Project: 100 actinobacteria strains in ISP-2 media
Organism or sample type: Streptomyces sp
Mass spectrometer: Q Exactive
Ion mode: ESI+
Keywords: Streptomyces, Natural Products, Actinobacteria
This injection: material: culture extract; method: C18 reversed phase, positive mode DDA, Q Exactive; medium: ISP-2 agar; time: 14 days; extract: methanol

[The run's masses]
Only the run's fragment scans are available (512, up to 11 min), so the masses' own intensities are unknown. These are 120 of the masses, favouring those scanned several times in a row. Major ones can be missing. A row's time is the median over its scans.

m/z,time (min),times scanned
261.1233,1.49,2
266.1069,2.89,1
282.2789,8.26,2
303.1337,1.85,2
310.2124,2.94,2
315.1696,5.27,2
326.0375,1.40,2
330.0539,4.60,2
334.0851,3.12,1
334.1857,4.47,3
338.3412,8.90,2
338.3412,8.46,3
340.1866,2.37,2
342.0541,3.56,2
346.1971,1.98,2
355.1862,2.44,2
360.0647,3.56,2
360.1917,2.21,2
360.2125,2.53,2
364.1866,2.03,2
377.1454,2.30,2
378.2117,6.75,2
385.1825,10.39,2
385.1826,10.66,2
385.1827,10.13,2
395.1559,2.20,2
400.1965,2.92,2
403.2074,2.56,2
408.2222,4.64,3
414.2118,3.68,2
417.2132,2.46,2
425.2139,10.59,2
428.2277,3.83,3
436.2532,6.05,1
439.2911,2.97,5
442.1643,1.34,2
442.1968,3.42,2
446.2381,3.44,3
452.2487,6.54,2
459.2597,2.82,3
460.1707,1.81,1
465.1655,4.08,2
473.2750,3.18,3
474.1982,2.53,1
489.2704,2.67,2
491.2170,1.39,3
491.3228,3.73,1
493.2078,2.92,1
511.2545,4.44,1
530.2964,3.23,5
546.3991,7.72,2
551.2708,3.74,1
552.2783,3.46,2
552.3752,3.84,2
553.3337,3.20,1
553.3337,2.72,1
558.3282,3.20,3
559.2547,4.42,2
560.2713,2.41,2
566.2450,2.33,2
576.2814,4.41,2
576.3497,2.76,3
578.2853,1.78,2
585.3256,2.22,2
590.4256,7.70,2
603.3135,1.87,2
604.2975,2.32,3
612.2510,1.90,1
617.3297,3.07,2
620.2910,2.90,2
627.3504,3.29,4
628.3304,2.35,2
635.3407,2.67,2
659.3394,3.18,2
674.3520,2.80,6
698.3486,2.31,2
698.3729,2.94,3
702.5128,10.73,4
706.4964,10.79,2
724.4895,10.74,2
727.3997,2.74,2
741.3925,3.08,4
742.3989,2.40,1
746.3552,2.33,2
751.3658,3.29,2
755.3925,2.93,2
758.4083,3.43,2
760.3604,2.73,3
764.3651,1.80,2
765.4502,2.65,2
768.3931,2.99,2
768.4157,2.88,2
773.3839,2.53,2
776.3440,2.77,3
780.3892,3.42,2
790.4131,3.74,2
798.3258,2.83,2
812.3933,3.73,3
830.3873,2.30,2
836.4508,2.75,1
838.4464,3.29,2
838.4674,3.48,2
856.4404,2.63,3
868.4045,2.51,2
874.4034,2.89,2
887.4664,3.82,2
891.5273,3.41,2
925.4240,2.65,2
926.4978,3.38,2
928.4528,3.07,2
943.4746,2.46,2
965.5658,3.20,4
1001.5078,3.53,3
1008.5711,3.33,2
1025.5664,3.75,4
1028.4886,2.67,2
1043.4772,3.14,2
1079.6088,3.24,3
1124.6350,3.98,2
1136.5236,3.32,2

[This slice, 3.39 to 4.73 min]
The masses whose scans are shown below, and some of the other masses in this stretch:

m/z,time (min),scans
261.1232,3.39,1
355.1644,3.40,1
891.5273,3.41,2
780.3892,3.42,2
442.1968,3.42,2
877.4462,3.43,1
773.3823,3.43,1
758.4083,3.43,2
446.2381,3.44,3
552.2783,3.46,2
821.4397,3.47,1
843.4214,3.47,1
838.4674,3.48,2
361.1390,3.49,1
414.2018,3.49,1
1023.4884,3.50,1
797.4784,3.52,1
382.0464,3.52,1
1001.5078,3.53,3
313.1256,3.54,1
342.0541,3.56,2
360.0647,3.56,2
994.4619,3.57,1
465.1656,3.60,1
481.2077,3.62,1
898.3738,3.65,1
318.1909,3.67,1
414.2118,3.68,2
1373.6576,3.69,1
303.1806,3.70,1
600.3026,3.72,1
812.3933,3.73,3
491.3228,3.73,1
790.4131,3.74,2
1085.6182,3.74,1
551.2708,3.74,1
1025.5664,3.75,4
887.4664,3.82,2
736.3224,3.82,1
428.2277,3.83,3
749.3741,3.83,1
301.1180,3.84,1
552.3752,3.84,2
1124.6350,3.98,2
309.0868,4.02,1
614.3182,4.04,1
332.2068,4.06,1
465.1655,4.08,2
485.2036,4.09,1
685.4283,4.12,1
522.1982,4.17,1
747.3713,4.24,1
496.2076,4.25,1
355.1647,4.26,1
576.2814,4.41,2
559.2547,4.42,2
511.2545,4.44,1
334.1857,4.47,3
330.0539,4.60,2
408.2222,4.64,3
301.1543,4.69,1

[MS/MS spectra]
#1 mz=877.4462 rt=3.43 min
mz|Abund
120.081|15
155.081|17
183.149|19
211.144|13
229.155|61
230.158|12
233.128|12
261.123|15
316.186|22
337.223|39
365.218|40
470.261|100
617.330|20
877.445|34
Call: C44H61N8O11+; most likely C44H60N8O11 as [M+H]+. No structure assigned.
Peak assignments: m/z 120.081 C8H10N+; m/z 155.081 C7H11N2O2+; m/z 183.149 C10H19N2O+; m/z 211.144 C11H19N2O2+; m/z 229.155 C11H21N2O3+; m/z 233.128 C13H17N2O2+; m/z 261.123 C14H17N2O3+; m/z 316.186 C14H26N3O5+; m/z 877.445 C44H61N8O11+ precursor

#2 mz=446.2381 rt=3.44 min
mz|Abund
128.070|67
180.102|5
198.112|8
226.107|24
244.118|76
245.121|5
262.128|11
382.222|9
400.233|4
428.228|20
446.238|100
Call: C21H36NO9+; most likely C21H35NO9 as [M+H]+. No structure assigned.
Peak assignments: m/z 128.070 C6H10NO2+; m/z 180.102 C10H14NO2+; m/z 198.112 C10H16NO3+; m/z 226.107 C11H16NO4+; m/z 244.118 C11H18NO5+; m/z 262.128 C11H20NO6+; m/z 382.222 C20H32NO6+ (CH2O2 + H2O lost); m/z 400.233 C20H34NO7+ (CH2O2 lost); m/z 428.228 C21H34NO8+ (H2O lost); m/z 446.238 C21H36NO9+ precursor

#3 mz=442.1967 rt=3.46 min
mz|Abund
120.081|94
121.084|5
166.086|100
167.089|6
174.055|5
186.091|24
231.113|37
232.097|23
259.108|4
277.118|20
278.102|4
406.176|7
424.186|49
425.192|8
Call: C23H28N3O6+; most likely C23H27N3O6 as [M+H]+. No structure assigned. Class: Carboxylic acids and derivatives.
Chance of each structure for C23H27N3O6 [M+H]+: NC(CCC(=O)NC(Cc1ccccc1)C(=O)NC(Cc1ccccc1)C(=O)O)C(=O)O (in silico), p=0.09; NC(CCC(=O)NC(Cc1ccccc1)C(=O)O)C(=O)NC(Cc1ccccc1)C(=O)O (in silico), p=0.08; Glu-Phe-Phe, NC(CCC(=O)O)C(=O)NC(Cc1ccccc1)C(=O)NC(Cc1ccccc1)C(=O)O, p=0.04; not listed, p=0.79
Peak assignments: m/z 120.081 C8H10N+; m/z 166.086 C9H12NO2+; m/z 174.055 C10H8NO2+; m/z 186.091 C12H12NO+; m/z 231.113 C13H15N2O2+; m/z 232.097 C13H14NO3+; m/z 259.108 C14H15N2O3+; m/z 277.118 C14H17N2O4+; m/z 278.102 C14H16NO5+; m/z 406.176 C23H24N3O4+ (2 H2O lost); m/z 424.186 C23H26N3O5+ (H2O lost)

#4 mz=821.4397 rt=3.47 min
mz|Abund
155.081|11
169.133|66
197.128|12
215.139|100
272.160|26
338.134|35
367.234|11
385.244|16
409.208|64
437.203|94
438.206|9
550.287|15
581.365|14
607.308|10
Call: C38H61N8O12+; most likely C38H60N8O12 as [M+H]+. No structure assigned. Class: Polypeptides.
Chance of each structure for C38H60N8O12 [M+H]+: CC(C)CC(NC(=O)C(NC(=O)C1CCCN1C(=O)C(CCC(=O)O)NC(=O)C1CCC(=O)N1)C(C)C)C(=O)NCC(=O)N1CCCC1C(=O)NC(C(=O)O)C(C)C (in silico), p=0.20; not listed, p=0.80
Peak assignments: m/z 155.081 C7H11N2O2+; m/z 169.133 C9H17N2O+; m/z 197.128 C10H17N2O2+; m/z 215.139 C10H19N2O3+; m/z 272.160 C12H22N3O4+

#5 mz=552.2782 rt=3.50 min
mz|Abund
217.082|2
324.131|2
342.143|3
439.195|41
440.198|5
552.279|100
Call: C27H39N5NaO6+; most likely C27H39N5O6 as [M+Na]+. No structure assigned. Class: Polypeptides.
Chance of each structure for C27H39N5O6 [M+Na]+: CCC(C)C(NC(=O)C1CCCN1C(=O)C(Cc1ccccc1)NC(=O)C1CCCN1C(=O)CN)C(=O)O, p=0.48; CC(C)CC(NC(=O)C1CCCN1C(=O)C(Cc1ccccc1)NC(=O)C1CCCN1C(=O)CN)C(=O)O, p=0.11; not listed, p=0.41
Peak assignments: m/z 217.082 C8H13N2O5+; m/z 439.195 C21H28N4NaO5+; m/z 552.279 C27H39N5NaO6+ precursor

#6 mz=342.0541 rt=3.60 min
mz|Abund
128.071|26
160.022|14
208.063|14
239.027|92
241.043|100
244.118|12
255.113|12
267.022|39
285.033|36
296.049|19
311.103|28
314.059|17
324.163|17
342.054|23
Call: Composition C16H12N3O4S+; not identified further.
Peak assignments: m/z 160.022 C9H6NS+; m/z 208.063 C13H8N2O+•; m/z 239.027 C13H7N2OS+; m/z 241.043 C13H9N2OS+; m/z 285.033 C14H9N2O3S+ (C2H3NO lost); m/z 296.049 C15H10N3O2S+ (CH2O2 lost); m/z 314.059 C15H12N3O3S+ (CO lost); m/z 342.054 C16H12N3O4S+ precursor

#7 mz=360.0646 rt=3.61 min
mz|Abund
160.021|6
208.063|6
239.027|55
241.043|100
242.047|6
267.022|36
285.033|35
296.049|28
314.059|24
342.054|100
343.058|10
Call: Likely Indolokine A8, O=C(O)CNC(=O)C1=NC(C(=O)O)=C(c2c[nH]c3ccccc23)SC1 (C16H13N3O5S, [M+H]+). Class: Carboxylic acids and derivatives.
Chance of each structure for C16H13N3O5S [M+H]+: Indolokine A8, O=C(O)CNC(=O)C1=NC(C(=O)O)=C(c2c[nH]c3ccccc23)SC1, p=0.74; not listed, p=0.26
Peak assignments: m/z 160.021 C9H6NS+; m/z 239.027 C13H7N2OS+; m/z 241.043 C13H9N2OS+; m/z 285.033 C14H9N2O3S+ (*C(=O)C1=NC(C(=O)O)=C(c2c[nH]c3ccccc23)SC1); m/z 296.049 C15H10N3O2S+ (CH2O2 + H2O lost); m/z 314.059 C15H12N3O3S+ (CH2O2 lost); m/z 342.054 C16H12N3O4S+ (H2O lost)

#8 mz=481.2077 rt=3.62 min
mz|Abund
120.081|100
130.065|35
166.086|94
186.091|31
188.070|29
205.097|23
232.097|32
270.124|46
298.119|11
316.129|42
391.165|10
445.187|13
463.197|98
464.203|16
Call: C25H29N4O6+; most likely C25H28N4O6 as [M+H]+. No structure assigned. Class: Carboxylic acids and derivatives.
Chance of each structure for C25H28N4O6 [M+H]+: NC(CCC(=O)NC(Cc1ccccc1)C(=O)O)C(=O)NC(Cc1c[nH]c2ccccc12)C(=O)O (in silico), p=0.11; not listed, p=0.89
Peak assignments: m/z 120.081 C8H10N+; m/z 130.065 C9H8N+; m/z 166.086 C9H12NO2+; m/z 186.091 C12H12NO+; m/z 188.070 C11H10NO2+; m/z 205.097 C11H13N2O2+; m/z 232.097 C13H14NO3+; m/z 270.124 C15H16N3O2+; m/z 298.119 C16H16N3O3+; m/z 316.129 C16H18N3O4+; m/z 391.165 C23H23N2O4+ (C2H6N2O2 lost); m/z 445.187 C25H25N4O4+ (2 H2O lost); m/z 463.197 C25H27N4O5+ (H2O lost)

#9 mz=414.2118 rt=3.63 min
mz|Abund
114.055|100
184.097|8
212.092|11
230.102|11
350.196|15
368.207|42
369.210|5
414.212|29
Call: Ion formula probably C20H32NO8+.
Peak assignments: m/z 114.055 C5H8NO2+; m/z 184.097 C9H14NO3+; m/z 212.092 C10H14NO4+; m/z 230.102 C10H16NO5+; m/z 350.196 C19H28NO5+ (CH2O2 + H2O lost); m/z 368.207 C19H30NO6+ (CH2O2 lost); m/z 414.212 C20H32NO8+ precursor

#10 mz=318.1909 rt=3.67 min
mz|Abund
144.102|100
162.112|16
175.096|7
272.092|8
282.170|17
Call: C15H28NO6+; most likely C15H27NO6 as [M+H]+. No structure assigned.
Peak assignments: m/z 144.102 C7H14NO2+; m/z 162.112 C7H16NO3+; m/z 175.096 C8H15O4+; m/z 282.170 C15H24NO4+ (2 H2O lost)

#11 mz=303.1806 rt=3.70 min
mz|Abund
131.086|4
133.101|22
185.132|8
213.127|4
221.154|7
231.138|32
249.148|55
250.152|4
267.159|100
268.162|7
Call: Formula candidates: C15H27O6+ 0.56. Top candidate: [M+H]+ of C15H26O6. If C15H27O6+: peaks explained: 267.159 C15H23O4+, 249.148 C15H21O3+, 231.138 C15H19O2+, 221.154 C14H21O2+, 213.127 C15H17O+, 185.132 C14H17+, 133.101 C10H13+, 131.086 C10H11+. Neutral losses: 2 H2O to 267.159, 3 H2O to 249.148.

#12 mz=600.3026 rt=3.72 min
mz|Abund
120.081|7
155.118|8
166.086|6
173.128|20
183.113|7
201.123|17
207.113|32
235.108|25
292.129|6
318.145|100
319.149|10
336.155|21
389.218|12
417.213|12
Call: C30H42N5O8+; most likely C30H41N5O8 as [M+H]+. No structure assigned. Class: Carboxylic acids and derivatives.
Peak assignments: m/z 120.081 C8H10N+; m/z 155.118 C8H15N2O+; m/z 166.086 C9H12NO2+; m/z 173.128 C8H17N2O2+; m/z 183.113 C9H15N2O2+; m/z 201.123 C9H17N2O3+; m/z 207.113 C11H15N2O2+; m/z 235.108 C12H15N2O3+; m/z 292.129 C14H18N3O4+; m/z 318.145 C16H20N3O4+; m/z 336.155 C16H22N3O5+; m/z 417.213 C21H29N4O5+

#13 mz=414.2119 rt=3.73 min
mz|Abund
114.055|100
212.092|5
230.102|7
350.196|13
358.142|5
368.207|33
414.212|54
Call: Ion formula probably C20H32NO8+.
Peak assignments: m/z 114.055 C5H8NO2+; m/z 212.092 C10H14NO4+; m/z 230.102 C10H16NO5+; m/z 350.196 C19H28NO5+ (CH2O2 + H2O lost); m/z 368.207 C19H30NO6+ (CH2O2 lost); m/z 414.212 C20H32NO8+ precursor

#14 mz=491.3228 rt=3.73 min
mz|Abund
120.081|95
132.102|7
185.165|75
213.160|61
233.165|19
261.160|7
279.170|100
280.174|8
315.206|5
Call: [M+H]+ of C26H42N4O5; a weak lead is CC(C)CC(N)C(=O)NC(CC(C)C)C(=O)NC(C(=O)NC(Cc1ccccc1)C(=O)O)C(C)C or something close to it. Class: Polypeptides.
Peak assignments: m/z 120.081 C8H10N+; m/z 132.102 C6H14NO2+; m/z 185.165 C10H21N2O+; m/z 213.160 C11H21N2O2+; m/z 233.165 C14H21N2O+; m/z 261.160 C15H21N2O2+; m/z 279.170 C15H23N2O3+; m/z 315.206 C19H27N2O2+

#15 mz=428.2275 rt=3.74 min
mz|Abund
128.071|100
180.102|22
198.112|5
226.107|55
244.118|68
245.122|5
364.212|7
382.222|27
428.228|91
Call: C21H34NO8+ fits the precursor's mass; [M+H]+ of C21H33NO8. Structure not assigned.
Peak assignments: m/z 128.071 C6H10NO2+; m/z 180.102 C10H14NO2+; m/z 198.112 C10H16NO3+; m/z 226.107 C11H16NO4+; m/z 244.118 C11H18NO5+; m/z 364.212 C20H30NO5+ (CH2O2 + H2O lost); m/z 382.222 C20H32NO6+ (CH2O2 lost); m/z 428.228 C21H34NO8+ precursor

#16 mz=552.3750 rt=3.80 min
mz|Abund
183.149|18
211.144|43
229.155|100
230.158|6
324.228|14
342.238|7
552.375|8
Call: C28H50N5O6+; most likely C28H49N5O6 as [M+H]+. No structure assigned. Class: Carboxylic acids and derivatives.
Chance of each structure for C28H49N5O6 [M+H]+: CC(C)CC(N)C(=O)N1CCCC1C(=O)NC(CC(C)C)C(=O)N1CCCC1C(=O)NC(CC(C)C)C(=O)O, p=0.33; CCC(C)C(N)C(=O)N1CCCC1C(=O)NC(C(=O)N1CCCC1C(=O)NC(C(=O)O)C(C)CC)C(C)CC (in silico), p=0.10; not listed, p=0.57
Peak assignments: m/z 183.149 C10H19N2O+; m/z 211.144 C11H19N2O2+; m/z 229.155 C11H21N2O3+; m/z 324.228 C17H30N3O3+; m/z 342.238 C17H32N3O4+; m/z 552.375 C28H50N5O6+ precursor

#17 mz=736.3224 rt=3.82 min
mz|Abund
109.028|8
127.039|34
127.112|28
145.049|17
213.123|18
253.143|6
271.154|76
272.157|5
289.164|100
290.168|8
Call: C29H54NO20+; most likely C29H50O20 as [M+NH4]+. No structure assigned.
Peak assignments: m/z 109.028 C6H5O2+; m/z 127.039 C6H7O3+; m/z 127.112 C8H15O+; m/z 145.049 C6H9O4+; m/z 253.143 C14H21O4+; m/z 271.154 C14H23O5+; m/z 289.164 C14H25O6+

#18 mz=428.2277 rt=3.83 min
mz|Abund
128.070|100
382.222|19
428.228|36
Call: The ion is best explained as C21H34NO8+.
Peak assignments: m/z 128.070 C6H10NO2+; m/z 382.222 C20H32NO6+ (CH2O2 lost); m/z 428.228 C21H34NO8+ precursor

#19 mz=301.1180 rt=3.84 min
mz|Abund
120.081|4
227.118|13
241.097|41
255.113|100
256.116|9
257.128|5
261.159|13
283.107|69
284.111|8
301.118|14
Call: C16H17N2O4+; most likely C16H16N2O4 as [M+H]+. No structure assigned.
Peak assignments: m/z 120.081 C8H10N+; m/z 227.118 C14H15N2O+ (C2H2O3 lost); m/z 241.097 C14H13N2O2+ (C2H4O2 lost); m/z 255.113 C15H15N2O2+ (CH2O2 lost); m/z 257.128 C15H17N2O2+ (CO2 lost); m/z 283.107 C16H15N2O3+ (H2O lost); m/z 301.118 C16H17N2O4+ precursor

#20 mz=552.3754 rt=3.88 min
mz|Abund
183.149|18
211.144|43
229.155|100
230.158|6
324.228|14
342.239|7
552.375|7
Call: C28H50N5O6+; most likely C28H49N5O6 as [M+H]+. No structure assigned. Class: Carboxylic acids and derivatives.
Chance of each structure for C28H49N5O6 [M+H]+: CC(C)CC(N)C(=O)N1CCCC1C(=O)NC(CC(C)C)C(=O)N1CCCC1C(=O)NC(CC(C)C)C(=O)O, p=0.33; CCC(C)C(N)C(=O)N1CCCC1C(=O)NC(C(=O)N1CCCC1C(=O)NC(C(=O)O)C(C)CC)C(C)CC (in silico), p=0.10; not listed, p=0.57
Peak assignments: m/z 183.149 C10H19N2O+; m/z 211.144 C11H19N2O2+; m/z 229.155 C11H21N2O3+; m/z 324.228 C17H30N3O3+; m/z 342.239 C17H32N3O4+; m/z 552.375 C28H50N5O6+ precursor

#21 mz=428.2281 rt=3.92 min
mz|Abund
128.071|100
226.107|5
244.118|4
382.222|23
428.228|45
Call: Formula only (level 4): ion C21H34NO8+; adduct uncertain.
Peak assignments: m/z 128.071 C6H10NO2+; m/z 226.107 C11H16NO4+; m/z 244.118 C11H18NO5+; m/z 382.222 C20H32NO6+ (CH2O2 lost); m/z 428.228 C21H34NO8+ precursor

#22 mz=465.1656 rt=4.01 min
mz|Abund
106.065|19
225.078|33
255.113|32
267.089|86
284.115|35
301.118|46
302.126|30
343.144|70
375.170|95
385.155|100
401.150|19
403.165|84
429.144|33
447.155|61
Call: C25H25N2O7+; most likely C25H24N2O7 as [M+H]+. No structure assigned.
Peak assignments: m/z 106.065 C7H8N+; m/z 225.078 C14H11NO2+•; m/z 255.113 C15H15N2O2+; m/z 267.089 C16H13NO3+•; m/z 284.115 C16H16N2O3+•; m/z 301.118 C16H17N2O4+; m/z 302.126 C16H18N2O4+•; m/z 343.144 C22H19N2O2+; m/z 375.170 C23H23N2O3+ (C2H2O4 lost); m/z 385.155 C24H21N2O3+ (CH4O4 lost); m/z 401.150 C24H21N2O4+ (CH2O2 + H2O lost); m/z 403.165 C24H23N2O4+ (CH2O3 lost); m/z 429.144 C25H21N2O5+ (2 H2O lost); m/z 447.155 C25H23N2O6+ (H2O lost)

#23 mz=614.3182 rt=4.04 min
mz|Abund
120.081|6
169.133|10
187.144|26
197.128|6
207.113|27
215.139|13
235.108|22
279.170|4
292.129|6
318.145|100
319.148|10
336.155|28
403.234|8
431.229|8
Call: C31H44N5O8+; most likely C31H43N5O8 as [M+H]+. No structure assigned. Class: Carboxylic acids and derivatives.
Chance of each structure: CC(C)CC(NC(=O)C(Cc1ccccc1)NC(=O)C(Cc1ccccc1)NC(=O)C(CO)NC(=O)C(N)C(C)O)C(=O)O as [M+H]+ (in silico), p=0.10; UNII-H9W4YH429K, Cc1ccccc1OCC(=O)NC(CC(C)C)C(=O)NC(Cc1ccc(OC(=O)N2CCC(C(N)=O)CC2)cc1)C(=O)O as [M+NH4]+, p=0.06; CC(C)CC(NC(=O)C(NC(=O)C(Cc1ccccc1)NC(=O)C(CO)NC(=O)C(N)Cc1ccccc1)C(C)O)C(=O)O as [M+H]+ (in silico), p=0.03; not listed, p=0.81
Peak assignments: m/z 120.081 C8H10N+; m/z 169.133 C9H17N2O+; m/z 187.144 C9H19N2O2+; m/z 197.128 C10H17N2O2+; m/z 207.113 C11H15N2O2+; m/z 215.139 C10H19N2O3+; m/z 235.108 C12H15N2O3+; m/z 279.170 C15H23N2O3+; m/z 292.129 C14H18N3O4+; m/z 318.145 C16H20N3O4+; m/z 336.155 C16H22N3O5+; m/z 431.229 C22H31N4O5+

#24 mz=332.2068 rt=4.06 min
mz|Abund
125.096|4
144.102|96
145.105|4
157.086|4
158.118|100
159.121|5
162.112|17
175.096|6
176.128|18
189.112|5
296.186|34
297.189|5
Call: C16H30NO6+; most likely C16H29NO6 as [M+H]+. No structure assigned.
Peak assignments: m/z 125.096 C8H13O+; m/z 144.102 C7H14NO2+; m/z 157.086 C8H13O3+; m/z 158.118 C8H16NO2+; m/z 162.112 C7H16NO3+; m/z 175.096 C8H15O4+; m/z 176.128 C8H18NO3+; m/z 189.112 C9H17O4+; m/z 296.186 C16H26NO4+ (2 H2O lost)

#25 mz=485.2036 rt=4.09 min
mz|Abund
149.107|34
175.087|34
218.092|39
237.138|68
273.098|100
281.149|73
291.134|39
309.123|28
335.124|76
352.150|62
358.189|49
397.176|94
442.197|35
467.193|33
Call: Ion formula probably C24H29N4O7+.
Peak assignments: m/z 149.107 C9H13N2+; m/z 175.087 C10H11N2O+; m/z 218.092 C11H12N3O2+; m/z 237.138 C16H17N2+; m/z 281.149 C14H21N2O4+; m/z 291.134 C15H19N2O4+; m/z 309.123 C18H17N2O3+; m/z 335.124 C16H19N2O6+; m/z 352.150 C16H22N3O6+; m/z 358.189 C20H26N2O4+•; m/z 397.176 C22H25N2O5+ (C2H4N2O2 lost); m/z 442.197 C23H28N3O6+ (HNCO lost); m/z 467.193 C24H27N4O6+ (H2O lost)

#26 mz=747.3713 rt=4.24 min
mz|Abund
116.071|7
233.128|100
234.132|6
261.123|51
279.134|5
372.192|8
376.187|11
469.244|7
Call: C39H51N6O9+; most likely C39H50N6O9 as [M+H]+. No structure assigned. Class: Polypeptides.
Peak assignments: m/z 116.071 C5H10NO2+; m/z 233.128 C13H17N2O2+; m/z 261.123 C14H17N2O3+; m/z 372.192 C20H26N3O4+; m/z 376.187 C19H26N3O5+

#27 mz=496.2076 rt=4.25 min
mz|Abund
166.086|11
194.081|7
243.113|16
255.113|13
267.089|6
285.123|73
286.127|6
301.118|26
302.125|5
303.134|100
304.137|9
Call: Formula candidates: C23H36ClNNaO7+ 0.10.

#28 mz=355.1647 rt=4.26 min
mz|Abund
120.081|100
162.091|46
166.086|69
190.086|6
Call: C20H23N2O4+; most likely C20H22N2O4 as [M+H]+. No structure assigned. Class: Carboxylic acids and derivatives.
Chance of each structure for C20H22N2O4 [M+H]+: CC(=O)NC(Cc1ccccc1)C(=O)NC(Cc1ccccc1)C(=O)O, p=0.47; not listed, p=0.53
Peak assignments: m/z 120.081 C8H10N+; m/z 162.091 C10H12NO+; m/z 166.086 C9H12NO2+; m/z 190.086 C11H12NO2+

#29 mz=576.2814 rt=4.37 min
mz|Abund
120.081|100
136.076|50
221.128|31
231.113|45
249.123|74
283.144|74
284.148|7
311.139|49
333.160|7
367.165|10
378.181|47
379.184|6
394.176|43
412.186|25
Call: C31H38N5O6+; most likely C31H34N4O6 as [M+NH4]+. No structure assigned. Class: Carboxylic acids and derivatives.
Peak assignments: m/z 120.081 C8H10N+; m/z 136.076 C8H10NO+; m/z 221.128 C12H17N2O2+; m/z 231.113 C13H15N2O2+; m/z 249.123 C13H17N2O3+; m/z 283.144 C17H19N2O2+; m/z 311.139 C18H19N2O3+; m/z 333.160 C21H21N2O2+; m/z 367.165 C21H23N2O4+; m/z 378.181 C22H24N3O3+; m/z 394.176 C22H24N3O4+; m/z 412.186 C22H26N3O5+

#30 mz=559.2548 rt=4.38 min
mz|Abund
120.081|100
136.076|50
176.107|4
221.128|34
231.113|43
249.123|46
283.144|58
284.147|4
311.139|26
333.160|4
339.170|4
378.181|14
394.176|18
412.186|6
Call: Elutes with scan 29, and together they fit one molecule, C31H34N4O6, as [M+NH4]+ there and [M+H]+ here. So this ion is probably C31H35N4O6+.
Peak assignments: m/z 120.081 C8H10N+; m/z 136.076 C8H10NO+; m/z 176.107 C11H14NO+; m/z 221.128 C12H17N2O2+; m/z 231.113 C13H15N2O2+; m/z 249.123 C13H17N2O3+; m/z 283.144 C17H19N2O2+; m/z 311.139 C18H19N2O3+; m/z 333.160 C21H21N2O2+; m/z 339.170 C20H23N2O3+; m/z 378.181 C22H24N3O3+; m/z 394.176 C22H24N3O4+; m/z 412.186 C22H26N3O5+

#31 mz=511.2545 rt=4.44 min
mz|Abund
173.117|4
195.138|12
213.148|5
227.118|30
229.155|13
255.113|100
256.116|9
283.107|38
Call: C27H35N4O6+; most likely C27H34N4O6 as [M+H]+. No structure assigned.
Peak assignments: m/z 173.117 C9H17O3+; m/z 195.138 C12H19O2+; m/z 213.148 C12H21O3+; m/z 227.118 C14H15N2O+; m/z 229.155 C11H21N2O3+; m/z 255.113 C15H15N2O2+; m/z 283.107 C16H15N2O3+

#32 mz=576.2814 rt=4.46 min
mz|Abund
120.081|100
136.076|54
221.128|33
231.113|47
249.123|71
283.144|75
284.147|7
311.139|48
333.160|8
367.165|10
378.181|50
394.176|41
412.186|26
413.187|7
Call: C31H38N5O6+; most likely C31H34N4O6 as [M+NH4]+. No structure assigned. Class: Carboxylic acids and derivatives.
Peak assignments: m/z 120.081 C8H10N+; m/z 136.076 C8H10NO+; m/z 221.128 C12H17N2O2+; m/z 231.113 C13H15N2O2+; m/z 249.123 C13H17N2O3+; m/z 283.144 C17H19N2O2+; m/z 311.139 C18H19N2O3+; m/z 333.160 C21H21N2O2+; m/z 367.165 C21H23N2O4+; m/z 378.181 C22H24N3O3+; m/z 394.176 C22H24N3O4+; m/z 412.186 C22H26N3O5+

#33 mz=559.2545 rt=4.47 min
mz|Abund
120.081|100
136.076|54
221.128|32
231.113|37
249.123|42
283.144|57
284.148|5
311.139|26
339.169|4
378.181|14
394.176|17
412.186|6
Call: Comes out with scan 29, and the two masses fit one molecule, C31H34N4O6, as [M+NH4]+ there and [M+H]+ here. So this ion is probably C31H35N4O6+.
Peak assignments: m/z 120.081 C8H10N+; m/z 136.076 C8H10NO+; m/z 221.128 C12H17N2O2+; m/z 231.113 C13H15N2O2+; m/z 249.123 C13H17N2O3+; m/z 283.144 C17H19N2O2+; m/z 311.139 C18H19N2O3+; m/z 339.169 C20H23N2O3+; m/z 378.181 C22H24N3O3+; m/z 394.176 C22H24N3O4+; m/z 412.186 C22H26N3O5+

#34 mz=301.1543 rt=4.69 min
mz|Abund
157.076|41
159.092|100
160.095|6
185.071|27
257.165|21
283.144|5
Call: C17H21N2O3+; most likely C17H20N2O3 as [M+H]+. No structure assigned.
Peak assignments: m/z 157.076 C10H9N2+; m/z 159.092 C10H11N2+; m/z 185.071 C11H9N2O+; m/z 257.165 C16H21N2O+ (CO2 lost); m/z 283.144 C17H19N2O2+ (H2O lost)

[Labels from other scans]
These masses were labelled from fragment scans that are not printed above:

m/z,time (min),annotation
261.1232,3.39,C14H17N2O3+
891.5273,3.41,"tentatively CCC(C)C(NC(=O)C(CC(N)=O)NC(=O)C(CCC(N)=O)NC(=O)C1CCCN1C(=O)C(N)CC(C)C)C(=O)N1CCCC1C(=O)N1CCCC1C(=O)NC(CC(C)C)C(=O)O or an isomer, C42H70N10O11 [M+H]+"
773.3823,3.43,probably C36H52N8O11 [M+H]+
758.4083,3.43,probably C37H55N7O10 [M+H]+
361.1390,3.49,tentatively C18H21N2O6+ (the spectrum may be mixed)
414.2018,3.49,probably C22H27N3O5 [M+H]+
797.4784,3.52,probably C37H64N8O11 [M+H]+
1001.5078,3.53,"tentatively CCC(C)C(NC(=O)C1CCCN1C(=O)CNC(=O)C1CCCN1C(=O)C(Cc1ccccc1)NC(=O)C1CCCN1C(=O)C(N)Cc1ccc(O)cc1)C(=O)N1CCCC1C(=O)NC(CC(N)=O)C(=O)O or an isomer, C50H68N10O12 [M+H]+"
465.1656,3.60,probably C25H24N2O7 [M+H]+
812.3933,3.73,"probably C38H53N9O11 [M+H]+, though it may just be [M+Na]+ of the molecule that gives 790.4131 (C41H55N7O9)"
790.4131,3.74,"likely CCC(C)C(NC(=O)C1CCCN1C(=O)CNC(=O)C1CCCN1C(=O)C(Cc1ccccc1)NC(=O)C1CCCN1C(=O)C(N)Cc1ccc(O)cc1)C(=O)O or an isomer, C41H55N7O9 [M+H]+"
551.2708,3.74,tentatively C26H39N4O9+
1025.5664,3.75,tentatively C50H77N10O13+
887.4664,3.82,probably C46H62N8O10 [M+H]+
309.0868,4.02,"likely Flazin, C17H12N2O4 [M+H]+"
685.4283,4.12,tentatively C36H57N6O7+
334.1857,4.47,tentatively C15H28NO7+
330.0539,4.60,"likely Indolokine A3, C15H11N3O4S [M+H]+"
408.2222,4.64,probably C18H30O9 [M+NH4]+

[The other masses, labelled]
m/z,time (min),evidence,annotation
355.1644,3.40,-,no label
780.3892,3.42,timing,probably [M+Na]+ of the molecule that gives 758.4083 (C37H55N7O10)
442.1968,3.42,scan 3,probably C23H27N3O6 [M+H]+
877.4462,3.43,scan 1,probably C44H60N8O11 [M+H]+
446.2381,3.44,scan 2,probably C21H35NO9 [M+H]+
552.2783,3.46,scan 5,probably C27H39N5O6 [M+Na]+
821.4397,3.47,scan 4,probably C38H60N8O12 [M+H]+
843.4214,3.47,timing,probably [M+Na]+ of the molecule that gives 821.4397 (C38H60N8O12)
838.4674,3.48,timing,probably [M+NH4]+ of the molecule that gives 821.4397 (C38H60N8O12)
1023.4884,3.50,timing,probably [M+Na]+ of the molecule that gives 1001.5078 (C50H68N10O12)
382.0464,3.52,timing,probably [M+Na]+ of the molecule that gives 360.0647 (likely Indolokine A8)
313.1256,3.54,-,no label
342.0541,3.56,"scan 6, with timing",probably [M+H-H2O]+ of the molecule that gives 360.0647 (likely Indolokine A8)
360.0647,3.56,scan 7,"likely Indolokine A8, C16H13N3O5S [M+H]+"
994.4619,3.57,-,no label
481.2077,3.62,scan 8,probably C25H28N4O6 [M+H]+
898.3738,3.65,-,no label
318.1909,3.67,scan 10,probably C15H27NO6 [M+H]+
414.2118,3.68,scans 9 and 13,tentatively C20H32NO8+
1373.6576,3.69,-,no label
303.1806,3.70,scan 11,no label
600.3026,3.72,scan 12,probably C30H41N5O8 [M+H]+
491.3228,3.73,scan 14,"tentatively CC(C)CC(N)C(=O)NC(CC(C)C)C(=O)NC(C(=O)NC(Cc1ccccc1)C(=O)O)C(C)C or an isomer, C26H42N4O5 [M+H]+"
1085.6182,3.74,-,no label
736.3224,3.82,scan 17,probably C29H50O20 [M+NH4]+
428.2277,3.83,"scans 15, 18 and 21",probably C21H33NO8 [M+H]+
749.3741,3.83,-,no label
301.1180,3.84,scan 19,probably C16H16N2O4 [M+H]+
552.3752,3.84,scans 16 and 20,probably C28H49N5O6 [M+H]+
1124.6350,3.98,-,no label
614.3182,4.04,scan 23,probably C31H43N5O8 [M+H]+
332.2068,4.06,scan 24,probably C16H29NO6 [M+H]+
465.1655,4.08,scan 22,probably C25H24N2O7 [M+H]+
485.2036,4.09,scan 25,tentatively C24H29N4O7+
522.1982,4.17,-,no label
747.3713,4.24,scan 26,probably C39H50N6O9 [M+H]+
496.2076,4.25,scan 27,no label
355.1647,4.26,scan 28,probably C20H22N2O4 [M+H]+
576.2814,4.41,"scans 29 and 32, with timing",probably [M+NH4]+ of the molecule that gives 559.2547 (C31H34N4O6)
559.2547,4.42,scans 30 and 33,probably C31H34N4O6 [M+H]+
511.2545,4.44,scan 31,probably C27H34N4O6 [M+H]+
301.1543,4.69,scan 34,probably C17H20N2O3 [M+H]+

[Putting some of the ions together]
- At 3.43 min, 2 masses probably come from one molecule, C37H55N7O10: 758.4083 [M+H]+ and 780.3892 [M+Na]+.
- At 3.47 min, 3 masses probably come from one molecule, C38H60N8O12: 821.4397 [M+H]+, 843.4214 [M+Na]+ and 838.4674 [M+NH4]+.
- At 3.53 min, 2 masses probably come from one molecule, tentatively CCC(C)C(NC(=O)C1CCCN1C(=O)CNC(=O)C1CCCN1C(=O)C(Cc1ccccc1)NC(=O)C1CCCN1C(=O)C(N)Cc1ccc(O)cc1)C(=O)N1CCCC1C(=O)NC(CC(N)=O)C(=O)O or an isomer (C50H68N10O12): 1001.5078 [M+H]+ and 1023.4884 [M+Na]+.
- At 3.56 min, 3 masses probably come from one molecule, likely Indolokine A8 (C16H13N3O5S): 360.0647 [M+H]+, 382.0464 [M+Na]+ and 342.0541 [M+H-H2O]+.
- At 4.42 min, 2 masses probably come from one molecule, C31H34N4O6: 559.2547 [M+H]+ and 576.2814 [M+NH4]+.